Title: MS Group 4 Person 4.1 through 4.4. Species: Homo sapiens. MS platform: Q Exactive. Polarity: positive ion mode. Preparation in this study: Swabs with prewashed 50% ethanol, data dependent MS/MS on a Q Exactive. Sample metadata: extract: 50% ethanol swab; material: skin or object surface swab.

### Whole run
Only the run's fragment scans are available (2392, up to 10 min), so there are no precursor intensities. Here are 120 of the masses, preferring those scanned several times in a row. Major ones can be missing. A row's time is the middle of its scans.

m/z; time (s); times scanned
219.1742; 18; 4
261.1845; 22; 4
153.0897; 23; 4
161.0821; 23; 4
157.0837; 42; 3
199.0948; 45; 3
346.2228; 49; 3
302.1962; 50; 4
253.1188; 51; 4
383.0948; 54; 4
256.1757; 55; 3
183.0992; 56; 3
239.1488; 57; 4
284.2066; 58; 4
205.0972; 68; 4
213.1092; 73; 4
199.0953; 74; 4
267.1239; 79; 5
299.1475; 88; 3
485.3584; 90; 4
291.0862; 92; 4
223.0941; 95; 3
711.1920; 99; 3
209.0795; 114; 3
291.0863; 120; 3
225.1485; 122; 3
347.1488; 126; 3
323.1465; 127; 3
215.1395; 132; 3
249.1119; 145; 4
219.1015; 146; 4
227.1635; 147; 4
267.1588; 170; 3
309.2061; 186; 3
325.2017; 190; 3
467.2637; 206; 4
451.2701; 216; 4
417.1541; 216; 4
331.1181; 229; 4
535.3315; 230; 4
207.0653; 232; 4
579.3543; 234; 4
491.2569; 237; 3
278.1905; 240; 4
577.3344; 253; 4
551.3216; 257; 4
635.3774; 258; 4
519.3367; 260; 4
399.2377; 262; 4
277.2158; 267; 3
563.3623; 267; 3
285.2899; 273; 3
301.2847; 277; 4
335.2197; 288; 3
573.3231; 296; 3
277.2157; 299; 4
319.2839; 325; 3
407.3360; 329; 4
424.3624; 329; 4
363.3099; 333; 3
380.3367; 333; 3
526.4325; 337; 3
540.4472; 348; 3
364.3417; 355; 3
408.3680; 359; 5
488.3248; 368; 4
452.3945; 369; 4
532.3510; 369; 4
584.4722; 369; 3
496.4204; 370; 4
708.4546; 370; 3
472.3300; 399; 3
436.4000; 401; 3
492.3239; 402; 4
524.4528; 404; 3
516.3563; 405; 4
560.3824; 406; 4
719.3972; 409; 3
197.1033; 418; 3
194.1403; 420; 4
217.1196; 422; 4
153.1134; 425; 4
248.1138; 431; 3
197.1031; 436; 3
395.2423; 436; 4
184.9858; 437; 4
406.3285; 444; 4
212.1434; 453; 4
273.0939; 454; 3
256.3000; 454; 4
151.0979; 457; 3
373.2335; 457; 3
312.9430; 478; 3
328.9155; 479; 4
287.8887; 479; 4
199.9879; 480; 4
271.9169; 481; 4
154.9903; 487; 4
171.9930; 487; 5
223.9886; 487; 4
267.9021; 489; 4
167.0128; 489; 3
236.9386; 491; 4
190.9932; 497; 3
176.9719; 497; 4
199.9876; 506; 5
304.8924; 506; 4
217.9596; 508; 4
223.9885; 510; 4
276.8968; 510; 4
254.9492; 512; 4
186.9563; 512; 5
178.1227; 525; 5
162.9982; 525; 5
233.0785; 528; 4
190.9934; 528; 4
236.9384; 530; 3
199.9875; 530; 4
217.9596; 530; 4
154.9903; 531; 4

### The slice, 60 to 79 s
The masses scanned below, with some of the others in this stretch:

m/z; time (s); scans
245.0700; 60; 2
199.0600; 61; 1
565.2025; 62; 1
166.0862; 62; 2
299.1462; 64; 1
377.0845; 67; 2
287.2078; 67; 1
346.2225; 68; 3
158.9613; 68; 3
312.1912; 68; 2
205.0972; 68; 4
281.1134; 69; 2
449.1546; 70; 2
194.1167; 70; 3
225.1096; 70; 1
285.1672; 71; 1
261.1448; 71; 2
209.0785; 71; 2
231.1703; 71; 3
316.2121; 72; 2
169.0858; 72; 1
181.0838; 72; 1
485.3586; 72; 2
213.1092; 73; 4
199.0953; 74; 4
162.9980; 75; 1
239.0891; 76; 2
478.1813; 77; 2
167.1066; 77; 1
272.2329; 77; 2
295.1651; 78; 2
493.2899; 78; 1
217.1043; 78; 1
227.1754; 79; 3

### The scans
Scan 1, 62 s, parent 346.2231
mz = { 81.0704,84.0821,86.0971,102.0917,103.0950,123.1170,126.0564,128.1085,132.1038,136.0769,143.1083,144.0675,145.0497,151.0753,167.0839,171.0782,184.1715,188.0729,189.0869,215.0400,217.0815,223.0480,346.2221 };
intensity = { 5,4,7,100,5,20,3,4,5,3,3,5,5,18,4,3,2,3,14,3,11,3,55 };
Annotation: Ion C17H32NO6+, likely [M+H]+ of C17H31NO6; structure open. A better scan would help confirm this.
Ranked candidates for C17H31NO6 [M+H]+:
  CC1(C)CC(OC(=O)CCC(=O)OCCO)CC(C)(C)N1CCO (in silico) (0.13)
  CC1(C)CC(OCCOC(=O)CCC(=O)O)CC(C)(C)N1CCO (in silico) (0.04)
  not listed (0.83)
Assigned peaks:
  81.0704 = C6H9+
  86.0971 = C5H12N+
  102.0917 = C5H12NO+
  123.1170 = C9H15+
  145.0497 = C6H9O4+
  151.0753 = C9H11O2+
  346.2221 = C17H32NO6+ precursor

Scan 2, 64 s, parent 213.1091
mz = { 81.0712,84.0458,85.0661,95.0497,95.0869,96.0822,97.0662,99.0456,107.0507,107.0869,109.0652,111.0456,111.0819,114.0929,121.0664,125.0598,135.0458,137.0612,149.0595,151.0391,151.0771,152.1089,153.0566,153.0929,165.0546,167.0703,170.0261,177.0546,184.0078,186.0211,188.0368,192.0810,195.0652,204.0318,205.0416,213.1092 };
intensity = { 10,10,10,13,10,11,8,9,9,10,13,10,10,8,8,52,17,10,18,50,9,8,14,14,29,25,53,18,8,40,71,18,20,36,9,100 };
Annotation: Tentative composition C9H18NaO4+. Much of the strong signal is not assigned to this ion.

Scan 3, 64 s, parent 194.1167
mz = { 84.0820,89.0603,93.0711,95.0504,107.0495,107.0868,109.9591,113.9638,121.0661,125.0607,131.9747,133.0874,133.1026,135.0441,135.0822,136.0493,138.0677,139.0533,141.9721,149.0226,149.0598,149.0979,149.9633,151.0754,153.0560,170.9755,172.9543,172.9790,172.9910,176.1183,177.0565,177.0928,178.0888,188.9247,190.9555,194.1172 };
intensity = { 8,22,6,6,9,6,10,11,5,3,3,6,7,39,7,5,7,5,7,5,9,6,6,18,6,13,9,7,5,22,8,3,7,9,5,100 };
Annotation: The ion is C11H16NO2+. A better scan would help confirm this.

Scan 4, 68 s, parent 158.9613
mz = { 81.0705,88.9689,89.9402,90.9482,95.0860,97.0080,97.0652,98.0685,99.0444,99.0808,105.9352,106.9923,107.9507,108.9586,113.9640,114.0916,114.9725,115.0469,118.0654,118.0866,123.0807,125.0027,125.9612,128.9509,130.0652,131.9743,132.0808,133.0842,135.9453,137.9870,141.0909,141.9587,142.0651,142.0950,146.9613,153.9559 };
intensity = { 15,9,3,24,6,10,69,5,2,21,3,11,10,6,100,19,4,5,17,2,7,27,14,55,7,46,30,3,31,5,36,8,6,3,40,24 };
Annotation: Reads as salt cluster ion.

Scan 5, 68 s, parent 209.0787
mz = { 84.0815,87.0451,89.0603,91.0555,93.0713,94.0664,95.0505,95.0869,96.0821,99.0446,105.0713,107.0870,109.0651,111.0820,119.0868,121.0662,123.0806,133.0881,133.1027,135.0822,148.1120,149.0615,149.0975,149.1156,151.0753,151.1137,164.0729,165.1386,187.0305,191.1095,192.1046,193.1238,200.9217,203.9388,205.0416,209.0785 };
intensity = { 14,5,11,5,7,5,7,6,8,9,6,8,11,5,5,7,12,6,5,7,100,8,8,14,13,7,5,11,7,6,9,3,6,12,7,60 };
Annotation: By mass alone: 123.0806 C8H11O+, 109.0651 C7H9O+, 99.0446 C5H7O2+, 89.0603 C4H9O2+.

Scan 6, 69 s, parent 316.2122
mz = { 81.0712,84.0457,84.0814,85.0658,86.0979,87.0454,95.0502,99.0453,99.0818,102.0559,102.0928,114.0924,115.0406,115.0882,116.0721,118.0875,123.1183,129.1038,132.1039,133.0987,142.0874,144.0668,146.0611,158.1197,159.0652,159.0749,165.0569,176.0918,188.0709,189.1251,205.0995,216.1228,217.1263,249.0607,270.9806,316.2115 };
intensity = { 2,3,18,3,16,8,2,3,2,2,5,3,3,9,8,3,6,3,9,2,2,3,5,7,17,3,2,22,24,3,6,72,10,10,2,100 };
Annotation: Ion C16H30NO5+, likely [M+H]+ of C16H29NO5; structure open. A better scan would help confirm this.
Ranked candidates for C16H29NO5 [M+H]+:
  COC(=O)CCC(=O)OCCN1C(C)(C)CC(O)CC1(C)C (0.31)
  C=C(CC(=O)OC)OOCCN1C(C)(C)CC(O)CC1(C)C (0.20)
  not listed (0.49)
Assigned peaks:
  84.0814 = C5H10N+
  85.0658 = C5H9O+
  146.0611 = C9H8NO+
  159.0652 = C7H11O4+
  176.0918 = C7H14NO4+
  216.1228 = C10H18NO4+
  316.2115 = C16H30NO5+ precursor

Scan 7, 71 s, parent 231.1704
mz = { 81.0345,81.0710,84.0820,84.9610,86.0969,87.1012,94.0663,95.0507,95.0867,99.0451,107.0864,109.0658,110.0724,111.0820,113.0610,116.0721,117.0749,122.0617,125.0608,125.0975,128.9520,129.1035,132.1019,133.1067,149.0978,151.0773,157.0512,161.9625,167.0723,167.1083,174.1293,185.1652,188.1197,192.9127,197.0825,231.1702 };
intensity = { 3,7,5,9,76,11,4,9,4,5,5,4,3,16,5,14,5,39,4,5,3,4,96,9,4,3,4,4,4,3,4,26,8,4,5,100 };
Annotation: Ion C11H23N2O3+, likely [M+H]+ of C11H22N2O3; structure open. A better scan would help confirm this.
Ranked candidates for C11H22N2O3 [M+H]+:
  2-(5-aminopentanoylamino)-4-methylpentanoic acid, CC(C)CC(NC(=O)CCCCN)C(=O)O (0.18)
  Valylleucine, CC(C)CC(NC(=O)C(N)C(C)C)C(=O)O (0.09)
  not listed (0.73)
Assigned peaks:
  86.0969 = C5H12N+
  99.0451 = C5H7O2+
  107.0864 = C8H11+
  109.0658 = C7H9O+
  125.0608 = C7H9O2+
  132.1019 = C6H14NO2+ (loss of C5H9NO)
  185.1652 = C10H21N2O+ (loss of CH2O2)
  231.1702 = C11H23N2O3+ precursor

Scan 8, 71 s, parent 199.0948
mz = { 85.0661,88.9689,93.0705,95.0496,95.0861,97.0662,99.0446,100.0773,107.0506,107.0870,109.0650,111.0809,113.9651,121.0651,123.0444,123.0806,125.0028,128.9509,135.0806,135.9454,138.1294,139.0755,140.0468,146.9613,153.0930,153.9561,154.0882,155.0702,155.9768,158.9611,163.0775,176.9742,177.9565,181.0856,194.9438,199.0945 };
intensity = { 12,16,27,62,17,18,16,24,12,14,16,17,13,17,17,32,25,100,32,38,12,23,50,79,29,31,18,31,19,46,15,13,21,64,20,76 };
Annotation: Neutral losses: H2O to 181.0856. By mass alone: 155.0702 C8H11O3+, 135.0806 C9H11O+, 123.0806 C8H11O+, 123.0444 C7H7O2+, 121.0651 C8H9O+, 109.0650 C7H9O+.

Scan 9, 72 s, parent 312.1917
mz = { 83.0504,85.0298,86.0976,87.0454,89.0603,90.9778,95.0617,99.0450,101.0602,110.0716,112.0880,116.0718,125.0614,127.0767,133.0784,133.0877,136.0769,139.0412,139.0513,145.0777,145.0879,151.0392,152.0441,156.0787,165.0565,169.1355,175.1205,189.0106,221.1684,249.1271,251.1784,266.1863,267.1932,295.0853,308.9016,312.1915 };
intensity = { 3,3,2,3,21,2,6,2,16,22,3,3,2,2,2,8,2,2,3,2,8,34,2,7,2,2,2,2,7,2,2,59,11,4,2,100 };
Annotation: Ion C15H26N3O4+, likely [M+H]+ of C15H25N3O4; structure open. Likely class: Carboxylic acids and derivatives.
Ranked candidates for C15H25N3O4 [M+H]+:
  CCCCCC1OC(O)CC1n1cnc(CC(N)C(=O)O)c1 (0.09)
  O=C(CCCCCCCCO)NC(Cc1cnc[nH]1)C(=O)O (in silico) (0.06)
  not listed (0.85)
Assigned peaks:
  101.0602 = C5H9O2+
  110.0716 = C5H8N3+
  139.0513 = C6H7N2O2+
  145.0879 = C10H11N+•
  151.0392 = C8H7O3+
  266.1863 = C14H24N3O2+ (loss of CH2O2)
  312.1915 = C15H26N3O4+ precursor

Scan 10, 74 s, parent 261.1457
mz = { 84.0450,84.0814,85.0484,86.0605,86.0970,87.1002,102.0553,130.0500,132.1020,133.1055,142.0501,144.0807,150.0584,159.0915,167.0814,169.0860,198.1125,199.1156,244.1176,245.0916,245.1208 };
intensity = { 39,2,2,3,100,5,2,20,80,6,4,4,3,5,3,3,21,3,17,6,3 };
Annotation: Tentatively gamma-Glutamylleucine, CC(C)CC(NC(=O)CCC(N)C(=O)O)C(=O)O or a related isomer (C11H20N2O5, [M+H]+). Likely class: Carboxylic acids and derivatives.
Assigned peaks:
  84.0450 = C4H6NO+
  86.0970 = C5H12N+
  130.0500 = C5H8NO3+
  132.1020 = C6H14NO2+
  144.0807 = C10H10N+
  159.0915 = C10H11N2+
  198.1125 = C10H16NO3+ (loss of CH5NO2)
  244.1176 = C11H18NO5+ (loss of NH3)

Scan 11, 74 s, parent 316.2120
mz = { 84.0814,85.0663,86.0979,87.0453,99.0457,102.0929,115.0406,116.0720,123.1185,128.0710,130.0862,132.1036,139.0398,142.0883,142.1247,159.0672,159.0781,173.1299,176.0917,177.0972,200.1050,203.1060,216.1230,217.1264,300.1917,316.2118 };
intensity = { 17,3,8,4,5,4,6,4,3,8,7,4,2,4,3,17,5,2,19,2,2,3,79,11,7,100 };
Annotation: Ion C16H30NO5+, likely [M+H]+ of C16H29NO5; structure open. A better scan would help confirm this.
Ranked candidates for C16H29NO5 [M+H]+:
  COC(=O)CCC(=O)OCCN1C(C)(C)CC(O)CC1(C)C (0.31)
  C=C(CC(=O)OC)OOCCN1C(C)(C)CC(O)CC1(C)C (0.20)
  not listed (0.49)
Assigned peaks:
  84.0814 = C5H10N+
  128.0710 = C6H10NO2+
  130.0862 = C6H12NO2+
  159.0672 = C10H9NO+•
  176.0917 = C7H14NO4+
  203.1060 = C13H15O2+
  216.1230 = C10H18NO4+
  316.2118 = C16H30NO5+ precursor

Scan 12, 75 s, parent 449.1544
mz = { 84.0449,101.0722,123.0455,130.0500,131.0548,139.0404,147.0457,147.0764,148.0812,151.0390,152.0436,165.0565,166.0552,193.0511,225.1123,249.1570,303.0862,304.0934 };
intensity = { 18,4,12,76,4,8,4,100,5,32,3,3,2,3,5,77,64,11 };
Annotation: Ion C21H25N2O9+, likely [M+H]+ of C21H24N2O9; structure open.
Ranked candidates for C21H24N2O9 [M+H]+:
  NC(=O)CCC(NCc1c(O)cc(O)c2c1OC(c1ccc(O)c(O)c1)C(O)C2)C(=O)O (in silico) (0.15)
  not listed (0.85)
Assigned peaks:
  84.0449 = C4H6NO+
  130.0500 = C5H8NO3+
  147.0764 = C5H11N2O3+
  151.0390 = C8H7O3+
  225.1123 = C12H17O4+
  303.0862 = C16H15O6+
  304.0934 = C16H16O6+•

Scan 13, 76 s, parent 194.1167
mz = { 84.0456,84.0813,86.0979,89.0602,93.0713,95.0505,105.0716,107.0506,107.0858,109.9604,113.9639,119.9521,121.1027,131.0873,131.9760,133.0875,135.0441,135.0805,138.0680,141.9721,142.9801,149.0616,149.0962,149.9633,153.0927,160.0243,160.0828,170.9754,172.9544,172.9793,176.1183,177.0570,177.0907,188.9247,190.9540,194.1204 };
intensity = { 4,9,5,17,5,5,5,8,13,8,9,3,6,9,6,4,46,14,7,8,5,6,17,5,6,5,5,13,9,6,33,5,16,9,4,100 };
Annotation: Neutral losses: NH3 to 177.0907, CH3NO to 149.0962, C3H9N to 135.0441. By mass alone: 149.0962 C10H13O+, 135.0805 C9H11O+, 107.0858 C8H11+, 89.0602 C4H9O2+, 84.0813 C5H10N+. Often a marker: 89.0602 (polyethylene glycol unit), 84.0813 (lysine or pipecolate immonium); isomers are possible.

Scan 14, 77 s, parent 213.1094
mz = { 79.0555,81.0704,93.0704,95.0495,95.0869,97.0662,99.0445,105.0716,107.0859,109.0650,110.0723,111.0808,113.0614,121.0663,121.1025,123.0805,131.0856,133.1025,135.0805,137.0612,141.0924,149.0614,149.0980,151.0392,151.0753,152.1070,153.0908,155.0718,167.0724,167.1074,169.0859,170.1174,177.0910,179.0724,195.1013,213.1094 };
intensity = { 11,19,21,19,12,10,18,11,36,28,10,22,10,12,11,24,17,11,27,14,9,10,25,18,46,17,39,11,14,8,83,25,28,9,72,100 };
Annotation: Tentative composition C9H18NaO4+. This spectrum alone may not be enough to confirm it.

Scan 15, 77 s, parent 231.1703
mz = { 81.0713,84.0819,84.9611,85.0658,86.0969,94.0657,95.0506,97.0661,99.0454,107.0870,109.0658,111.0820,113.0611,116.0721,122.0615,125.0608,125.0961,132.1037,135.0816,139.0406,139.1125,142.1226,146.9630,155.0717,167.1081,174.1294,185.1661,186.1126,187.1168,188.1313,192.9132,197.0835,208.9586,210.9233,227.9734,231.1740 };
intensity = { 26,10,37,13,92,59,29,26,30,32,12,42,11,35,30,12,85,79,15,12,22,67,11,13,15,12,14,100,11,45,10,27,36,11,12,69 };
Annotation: Ion C11H23N2O3+, likely [M+H]+ of C11H22N2O3; structure open.

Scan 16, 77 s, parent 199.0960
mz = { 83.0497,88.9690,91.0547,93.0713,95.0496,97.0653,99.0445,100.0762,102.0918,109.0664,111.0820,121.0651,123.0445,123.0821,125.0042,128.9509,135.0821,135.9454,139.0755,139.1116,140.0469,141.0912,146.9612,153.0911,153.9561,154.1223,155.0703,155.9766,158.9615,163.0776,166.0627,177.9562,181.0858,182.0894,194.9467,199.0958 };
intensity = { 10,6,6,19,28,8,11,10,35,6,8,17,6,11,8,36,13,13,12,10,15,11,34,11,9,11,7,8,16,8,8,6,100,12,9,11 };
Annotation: Ion C10H15O4+, likely [M+H]+ of C10H14O4; structure open. A better scan would help confirm this.
Assigned peaks:
  83.0497 = C5H7O+
  91.0547 = C7H7+
  95.0496 = C6H7O+
  97.0653 = C6H9O+
  99.0445 = C5H7O2+
  121.0651 = C8H9O+ (loss of C2H6O3)
  123.0445 = C7H7O2+ (loss of C3H8O2)
  139.0755 = C8H11O2+ (loss of C2H4O2)
  140.0469 = C7H8O3+•
  141.0912 = C8H13O2+ (loss of C2H2O2)
  153.0911 = C9H13O2+ (loss of CH2O2)
  155.0703 = C8H11O3+ (loss of C2H4O)
  181.0858 = C10H13O3+ (loss of H2O)
  199.0958 = C10H15O4+ precursor

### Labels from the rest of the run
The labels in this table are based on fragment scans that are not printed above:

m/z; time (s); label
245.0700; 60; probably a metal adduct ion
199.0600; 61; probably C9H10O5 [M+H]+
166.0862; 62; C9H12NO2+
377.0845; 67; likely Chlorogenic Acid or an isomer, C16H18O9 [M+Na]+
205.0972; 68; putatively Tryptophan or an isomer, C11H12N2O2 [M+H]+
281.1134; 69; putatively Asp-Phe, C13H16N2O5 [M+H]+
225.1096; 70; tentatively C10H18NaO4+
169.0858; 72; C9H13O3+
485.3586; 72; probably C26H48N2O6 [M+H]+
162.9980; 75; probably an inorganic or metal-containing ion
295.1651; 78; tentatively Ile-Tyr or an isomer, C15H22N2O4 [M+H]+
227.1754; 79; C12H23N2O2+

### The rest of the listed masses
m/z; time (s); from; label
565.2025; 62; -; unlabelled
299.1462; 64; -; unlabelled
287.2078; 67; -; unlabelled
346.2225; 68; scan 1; probably C17H31NO6 [M+H]+
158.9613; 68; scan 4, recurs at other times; probably a salt cluster ion (perhaps background, or a peak's tail)
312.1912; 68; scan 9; probably C15H25N3O4 [M+H]+
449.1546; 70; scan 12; probably C21H24N2O9 [M+H]+
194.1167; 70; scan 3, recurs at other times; probably C11H16NO2+ (perhaps background, or a peak's tail)
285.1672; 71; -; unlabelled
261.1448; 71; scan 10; tentatively gamma-Glutamylleucine or an isomer, C11H20N2O5 [M+H]+
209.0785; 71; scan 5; unlabelled
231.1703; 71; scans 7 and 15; probably C11H22N2O3 [M+H]+
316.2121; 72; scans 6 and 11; probably C16H29NO5 [M+H]+
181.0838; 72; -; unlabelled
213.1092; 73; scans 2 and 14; tentatively C9H18NaO4+ (the spectrum may be mixed)
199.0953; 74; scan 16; probably C10H14O4 [M+H]+
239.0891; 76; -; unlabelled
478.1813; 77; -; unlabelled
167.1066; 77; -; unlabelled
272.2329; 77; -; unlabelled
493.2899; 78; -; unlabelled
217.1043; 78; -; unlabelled